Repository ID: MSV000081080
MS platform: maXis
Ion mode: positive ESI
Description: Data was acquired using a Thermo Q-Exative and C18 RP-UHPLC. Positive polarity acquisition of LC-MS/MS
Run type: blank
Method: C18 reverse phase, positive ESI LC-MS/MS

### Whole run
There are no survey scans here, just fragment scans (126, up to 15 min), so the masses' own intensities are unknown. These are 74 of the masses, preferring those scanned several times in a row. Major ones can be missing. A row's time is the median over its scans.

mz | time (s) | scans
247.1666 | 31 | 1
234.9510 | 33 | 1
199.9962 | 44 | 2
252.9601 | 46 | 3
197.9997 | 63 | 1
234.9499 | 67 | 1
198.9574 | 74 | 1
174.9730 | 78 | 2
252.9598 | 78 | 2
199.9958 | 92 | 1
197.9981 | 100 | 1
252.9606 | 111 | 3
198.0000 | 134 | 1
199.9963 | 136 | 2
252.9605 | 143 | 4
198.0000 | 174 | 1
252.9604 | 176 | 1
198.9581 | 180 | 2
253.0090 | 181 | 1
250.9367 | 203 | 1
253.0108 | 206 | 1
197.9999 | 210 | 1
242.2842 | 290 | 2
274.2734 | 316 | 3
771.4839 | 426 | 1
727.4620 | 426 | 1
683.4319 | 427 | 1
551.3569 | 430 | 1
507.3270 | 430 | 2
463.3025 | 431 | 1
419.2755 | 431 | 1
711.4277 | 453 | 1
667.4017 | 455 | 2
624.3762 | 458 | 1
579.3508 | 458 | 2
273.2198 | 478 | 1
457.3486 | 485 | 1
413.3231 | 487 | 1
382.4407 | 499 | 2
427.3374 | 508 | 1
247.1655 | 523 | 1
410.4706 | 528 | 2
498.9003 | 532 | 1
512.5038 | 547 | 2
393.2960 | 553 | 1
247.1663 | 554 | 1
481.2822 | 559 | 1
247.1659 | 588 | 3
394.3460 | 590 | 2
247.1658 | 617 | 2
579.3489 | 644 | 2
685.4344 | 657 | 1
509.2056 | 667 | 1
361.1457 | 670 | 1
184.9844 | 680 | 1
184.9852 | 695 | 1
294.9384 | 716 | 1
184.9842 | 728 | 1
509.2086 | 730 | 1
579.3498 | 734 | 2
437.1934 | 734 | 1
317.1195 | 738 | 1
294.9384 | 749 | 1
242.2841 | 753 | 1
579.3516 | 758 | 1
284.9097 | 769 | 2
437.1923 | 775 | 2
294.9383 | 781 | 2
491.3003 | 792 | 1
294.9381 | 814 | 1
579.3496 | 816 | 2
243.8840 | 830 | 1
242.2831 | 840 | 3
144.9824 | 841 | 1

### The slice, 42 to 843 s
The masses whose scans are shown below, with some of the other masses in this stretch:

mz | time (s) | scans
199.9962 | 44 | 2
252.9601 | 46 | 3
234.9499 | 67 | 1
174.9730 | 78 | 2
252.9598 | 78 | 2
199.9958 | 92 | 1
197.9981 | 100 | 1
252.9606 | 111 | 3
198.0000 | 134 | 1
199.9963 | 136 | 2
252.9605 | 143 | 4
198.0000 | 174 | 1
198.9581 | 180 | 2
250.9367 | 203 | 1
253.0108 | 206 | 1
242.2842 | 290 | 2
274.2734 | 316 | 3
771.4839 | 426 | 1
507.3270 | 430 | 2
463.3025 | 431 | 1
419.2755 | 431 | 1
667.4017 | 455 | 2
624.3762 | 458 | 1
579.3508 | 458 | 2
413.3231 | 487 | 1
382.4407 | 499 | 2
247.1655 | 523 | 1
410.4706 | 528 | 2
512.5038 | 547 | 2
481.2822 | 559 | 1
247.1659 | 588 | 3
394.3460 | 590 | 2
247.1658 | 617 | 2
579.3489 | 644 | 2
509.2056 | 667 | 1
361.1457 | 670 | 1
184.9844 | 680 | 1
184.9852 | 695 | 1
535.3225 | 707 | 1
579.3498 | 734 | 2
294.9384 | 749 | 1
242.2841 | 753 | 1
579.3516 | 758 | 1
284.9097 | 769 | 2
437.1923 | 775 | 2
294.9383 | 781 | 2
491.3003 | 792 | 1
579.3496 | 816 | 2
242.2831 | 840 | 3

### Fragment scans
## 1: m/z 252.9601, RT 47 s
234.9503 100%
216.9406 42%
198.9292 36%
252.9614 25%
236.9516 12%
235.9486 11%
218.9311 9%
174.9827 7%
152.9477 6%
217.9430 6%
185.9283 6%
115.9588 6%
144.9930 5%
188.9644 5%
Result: Likely inorganic or metal-containing ion.

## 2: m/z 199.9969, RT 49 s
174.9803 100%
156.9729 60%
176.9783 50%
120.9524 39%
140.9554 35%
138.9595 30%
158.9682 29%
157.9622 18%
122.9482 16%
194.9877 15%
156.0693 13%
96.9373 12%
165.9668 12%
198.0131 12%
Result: Likely inorganic or metal-containing ion. This scan alone may not settle the call.

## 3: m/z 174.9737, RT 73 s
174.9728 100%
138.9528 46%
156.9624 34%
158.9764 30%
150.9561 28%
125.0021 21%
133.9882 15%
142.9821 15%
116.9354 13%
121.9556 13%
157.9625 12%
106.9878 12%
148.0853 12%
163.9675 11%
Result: Precursor loses H2O to 156.9624, 2 H2O to 138.9528.

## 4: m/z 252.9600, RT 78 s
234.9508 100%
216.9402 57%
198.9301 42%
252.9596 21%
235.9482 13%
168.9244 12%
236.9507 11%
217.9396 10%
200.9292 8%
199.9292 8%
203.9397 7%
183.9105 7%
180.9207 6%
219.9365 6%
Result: Likely inorganic or metal-containing ion. This scan alone may not settle the call.

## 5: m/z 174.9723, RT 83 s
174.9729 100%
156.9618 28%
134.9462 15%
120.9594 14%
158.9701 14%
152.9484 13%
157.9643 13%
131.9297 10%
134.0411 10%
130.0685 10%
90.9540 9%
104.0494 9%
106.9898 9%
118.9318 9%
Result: Precursor loses H2O to 156.9618.

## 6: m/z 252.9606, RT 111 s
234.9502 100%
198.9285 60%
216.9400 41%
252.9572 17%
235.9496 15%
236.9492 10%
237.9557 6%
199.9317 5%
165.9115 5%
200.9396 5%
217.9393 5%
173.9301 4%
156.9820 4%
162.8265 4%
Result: Likely inorganic or metal-containing ion.

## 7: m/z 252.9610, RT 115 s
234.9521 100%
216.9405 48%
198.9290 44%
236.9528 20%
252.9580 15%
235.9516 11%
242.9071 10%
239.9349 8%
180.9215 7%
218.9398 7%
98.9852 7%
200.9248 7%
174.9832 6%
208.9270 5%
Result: Likely inorganic or metal-containing ion.

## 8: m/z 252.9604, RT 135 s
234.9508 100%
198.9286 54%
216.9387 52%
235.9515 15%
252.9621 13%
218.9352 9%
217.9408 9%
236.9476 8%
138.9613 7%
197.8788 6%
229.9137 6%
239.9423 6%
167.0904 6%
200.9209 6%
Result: Likely inorganic or metal-containing ion. This scan alone may not settle the call.

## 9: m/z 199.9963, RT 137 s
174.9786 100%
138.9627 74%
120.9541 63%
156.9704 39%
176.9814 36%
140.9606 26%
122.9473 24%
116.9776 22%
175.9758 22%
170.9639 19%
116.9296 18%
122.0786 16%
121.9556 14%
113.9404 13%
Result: Likely inorganic or metal-containing ion. This scan alone may not settle the call.

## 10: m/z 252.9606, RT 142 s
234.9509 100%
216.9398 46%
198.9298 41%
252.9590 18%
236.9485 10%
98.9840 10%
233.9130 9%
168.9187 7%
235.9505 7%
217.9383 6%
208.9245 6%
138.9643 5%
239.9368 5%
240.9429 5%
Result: Precursor loses H2O to 234.9509, 2 H2O to 216.9398, 3 H2O to 198.9298.

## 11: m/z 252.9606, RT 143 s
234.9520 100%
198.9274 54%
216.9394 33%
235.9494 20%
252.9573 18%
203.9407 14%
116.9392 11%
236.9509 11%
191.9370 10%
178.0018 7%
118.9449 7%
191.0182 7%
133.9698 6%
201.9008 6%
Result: Precursor loses 2 H2O to 216.9394, 3 H2O to 198.9274. Tentative formulas, best first: C9H6BrN2O2+, score 0.28.

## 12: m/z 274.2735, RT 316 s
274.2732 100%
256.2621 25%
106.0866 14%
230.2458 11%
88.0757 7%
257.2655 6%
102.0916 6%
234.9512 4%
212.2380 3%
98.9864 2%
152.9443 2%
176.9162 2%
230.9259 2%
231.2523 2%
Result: The ion is C16H36NO2+.
Candidates, with the chance of each: Palmitic acid, CCCCCCCCCCCCCCCC(=O)O as [M+NH4]+ (0.26); Lauryldiethanolamine, CCCCCCCCCCCCN(CCO)CCO as [M+H]+ (0.19); other (0.55)
Fragment ions: 88.0757 C4H10NO+; 102.0916 C5H12NO+; 106.0866 C4H12NO2+; 212.2380 C14H30N+ loss of C2H6O2; 230.2458 C14H32NO+ loss of C2H4O; 256.2621 C16H34NO+ loss of H2O; 274.2732 precursor

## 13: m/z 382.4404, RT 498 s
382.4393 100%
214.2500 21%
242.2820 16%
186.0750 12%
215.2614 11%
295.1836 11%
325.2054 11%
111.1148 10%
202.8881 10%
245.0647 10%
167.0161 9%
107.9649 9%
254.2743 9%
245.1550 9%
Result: Best ion formula, uncertain: C26H56N+.

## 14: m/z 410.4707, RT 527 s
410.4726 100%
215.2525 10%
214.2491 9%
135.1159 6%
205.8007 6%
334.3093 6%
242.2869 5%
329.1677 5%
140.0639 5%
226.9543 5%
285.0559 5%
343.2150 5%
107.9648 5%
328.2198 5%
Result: Best ion formula, uncertain: C28H60N+. This scan alone may not settle the call.

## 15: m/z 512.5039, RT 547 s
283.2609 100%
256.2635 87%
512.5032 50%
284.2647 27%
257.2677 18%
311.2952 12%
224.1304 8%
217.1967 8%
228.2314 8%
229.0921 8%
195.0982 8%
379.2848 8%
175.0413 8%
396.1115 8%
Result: Best ion formula, uncertain: C32H66NO3+.
Fragment ions: 217.1967 C16H25+; 228.2314 C14H30NO+; 256.2635 C16H34NO+; 283.2609 C18H35O2+; 311.2952 C20H39O2+; 512.5032 precursor

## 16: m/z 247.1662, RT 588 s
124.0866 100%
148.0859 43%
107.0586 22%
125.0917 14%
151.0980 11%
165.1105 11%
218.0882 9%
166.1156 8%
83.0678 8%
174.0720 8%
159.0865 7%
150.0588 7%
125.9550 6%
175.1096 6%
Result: The ion is C12H19N6+. This scan alone may not settle the call.
Fragment ions: 124.0866 C6H10N3+; 148.0859 C8H10N3+ loss of C4H9N3; 151.0980 C7H11N4+ loss of C5H8N2

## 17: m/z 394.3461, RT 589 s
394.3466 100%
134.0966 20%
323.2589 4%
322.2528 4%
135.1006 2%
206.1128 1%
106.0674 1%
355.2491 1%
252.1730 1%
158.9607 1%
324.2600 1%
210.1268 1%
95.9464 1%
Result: [M+H]+ of C28H43N, probably DODPA, CC(C)(C)CC(C)(C)c1ccc(Nc2ccc(C(C)(C)CC(C)(C)C)cc2)cc1. Class: Benzene and substituted derivatives.
Candidates for C28H43N [M+H]+, with the chance of each: DODPA, CC(C)(C)CC(C)(C)c1ccc(Nc2ccc(C(C)(C)CC(C)(C)C)cc2)cc1 (0.70); CCCCCC(C)(C)c1ccc(Nc2ccc(C(C)(C)CCCCC)cc2)cc1 (0.12); CCC(C)(C)C(C)(C)c1ccc(Nc2ccc(C(C)(C)C(C)(C)CC)cc2)cc1 (0.04); other (0.14)
Fragment ions: 134.0966 C9H12N+; 322.2528 C23H32N+ from *C(C)(C)c1ccc(Nc2ccc(C(C)(C)CC(C)(C)C)cc2)cc1; 394.3466 precursor

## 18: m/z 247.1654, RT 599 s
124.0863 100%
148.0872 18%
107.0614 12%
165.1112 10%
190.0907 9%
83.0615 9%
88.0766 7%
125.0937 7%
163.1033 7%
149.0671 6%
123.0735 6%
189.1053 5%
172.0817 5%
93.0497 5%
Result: Best ion formula, uncertain: C12H19N6+. This scan alone may not settle the call.
Fragment ions: 83.0615 C4H7N2+; 107.0614 C6H7N2+; 124.0863 C6H10N3+; 148.0872 C8H10N3+ loss of C4H9N3

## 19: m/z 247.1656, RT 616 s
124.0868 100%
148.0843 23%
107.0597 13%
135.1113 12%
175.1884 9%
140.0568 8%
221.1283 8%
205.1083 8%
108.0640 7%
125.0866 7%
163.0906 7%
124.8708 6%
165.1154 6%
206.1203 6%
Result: Best ion formula, uncertain: C12H19N6+. This scan alone may not settle the call.
Fragment ions: 107.0597 C6H7N2+; 124.0868 C6H10N3+

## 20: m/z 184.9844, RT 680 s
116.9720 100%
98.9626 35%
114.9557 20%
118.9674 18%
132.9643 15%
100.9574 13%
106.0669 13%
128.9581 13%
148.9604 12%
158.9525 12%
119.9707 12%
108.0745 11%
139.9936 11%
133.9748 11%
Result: Likely inorganic or metal-containing ion.

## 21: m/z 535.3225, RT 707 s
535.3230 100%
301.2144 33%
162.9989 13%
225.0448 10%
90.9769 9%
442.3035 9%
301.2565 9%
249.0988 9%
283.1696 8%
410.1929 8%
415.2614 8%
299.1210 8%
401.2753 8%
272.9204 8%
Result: Unassigned.

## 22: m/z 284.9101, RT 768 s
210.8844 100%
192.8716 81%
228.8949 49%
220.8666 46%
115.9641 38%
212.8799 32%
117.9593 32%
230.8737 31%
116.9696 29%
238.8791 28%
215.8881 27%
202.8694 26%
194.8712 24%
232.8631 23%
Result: Likely inorganic or metal-containing ion. This scan alone may not settle the call.

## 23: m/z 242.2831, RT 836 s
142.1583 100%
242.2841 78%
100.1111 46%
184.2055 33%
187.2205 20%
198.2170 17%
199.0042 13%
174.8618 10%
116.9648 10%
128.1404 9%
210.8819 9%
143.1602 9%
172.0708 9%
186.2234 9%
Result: The ion is C16H36N+. Class: Organonitrogen compounds. This scan alone may not settle the call.
Fragment ions: 100.1111 C6H14N+; 142.1583 C9H20N+; 184.2055 C12H26N+ loss of C4H10; 242.2841 precursor

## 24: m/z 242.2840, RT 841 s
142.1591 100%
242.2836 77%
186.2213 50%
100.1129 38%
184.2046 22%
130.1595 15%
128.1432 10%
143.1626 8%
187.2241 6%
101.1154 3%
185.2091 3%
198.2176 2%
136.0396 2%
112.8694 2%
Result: [M]+ of C16H36N, probably Tetrabutylammonium, CCCC[N+](CCCC)(CCCC)CCCC. Class: Organonitrogen compounds.
Candidates for C16H36N [M]+, with the chance of each: Tetrabutylammonium, CCCC[N+](CCCC)(CCCC)CCCC (0.81); other (0.19)
Fragment ions: 100.1129 C6H14N+; 128.1432 C8H18N+; 130.1595 C8H20N+; 142.1591 C9H20N+; 184.2046 C12H26N+ loss of C4H10; 186.2213 C12H28N+ loss of C4H8; 242.2836 precursor

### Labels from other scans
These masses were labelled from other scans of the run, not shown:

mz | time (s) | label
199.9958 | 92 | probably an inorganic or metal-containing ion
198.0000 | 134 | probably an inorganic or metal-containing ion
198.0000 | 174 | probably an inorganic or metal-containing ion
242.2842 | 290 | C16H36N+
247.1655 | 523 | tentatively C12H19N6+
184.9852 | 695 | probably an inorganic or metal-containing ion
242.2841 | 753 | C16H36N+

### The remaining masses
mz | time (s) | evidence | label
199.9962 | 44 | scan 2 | probably an inorganic or metal-containing ion
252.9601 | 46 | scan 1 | probably an inorganic or metal-containing ion
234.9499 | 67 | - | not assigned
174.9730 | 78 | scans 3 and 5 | not assigned
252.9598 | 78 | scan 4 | probably an inorganic or metal-containing ion
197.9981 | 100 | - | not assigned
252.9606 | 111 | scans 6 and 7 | probably an inorganic or metal-containing ion
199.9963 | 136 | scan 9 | probably an inorganic or metal-containing ion
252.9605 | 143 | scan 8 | probably an inorganic or metal-containing ion
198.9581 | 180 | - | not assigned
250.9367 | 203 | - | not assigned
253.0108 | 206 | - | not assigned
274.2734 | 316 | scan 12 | C16H36NO2+
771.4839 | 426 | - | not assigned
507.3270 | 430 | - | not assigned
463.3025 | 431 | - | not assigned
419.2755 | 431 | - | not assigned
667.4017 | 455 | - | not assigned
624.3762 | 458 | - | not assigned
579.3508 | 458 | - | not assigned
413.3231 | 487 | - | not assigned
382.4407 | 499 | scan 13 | tentatively C26H56N+
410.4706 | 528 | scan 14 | tentatively C28H60N+
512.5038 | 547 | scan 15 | tentatively C32H66NO3+
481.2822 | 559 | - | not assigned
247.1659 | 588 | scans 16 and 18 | probably C12H19N6+
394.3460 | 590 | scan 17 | likely DODPA, C28H43N [M+H]+, usually a lab contaminant
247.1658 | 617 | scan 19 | tentatively C12H19N6+
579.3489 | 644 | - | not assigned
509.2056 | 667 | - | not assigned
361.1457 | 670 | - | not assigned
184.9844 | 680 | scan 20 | probably an inorganic or metal-containing ion
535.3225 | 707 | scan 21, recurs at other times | not assigned (perhaps background, or a peak's tail)
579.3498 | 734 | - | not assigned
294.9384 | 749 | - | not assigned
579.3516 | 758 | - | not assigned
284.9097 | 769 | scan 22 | probably an inorganic or metal-containing ion
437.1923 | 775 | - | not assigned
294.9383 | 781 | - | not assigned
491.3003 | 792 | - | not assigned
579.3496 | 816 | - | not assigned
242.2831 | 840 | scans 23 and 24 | likely Tetrabutylammonium, C16H36N [M]+, usually a lab contaminant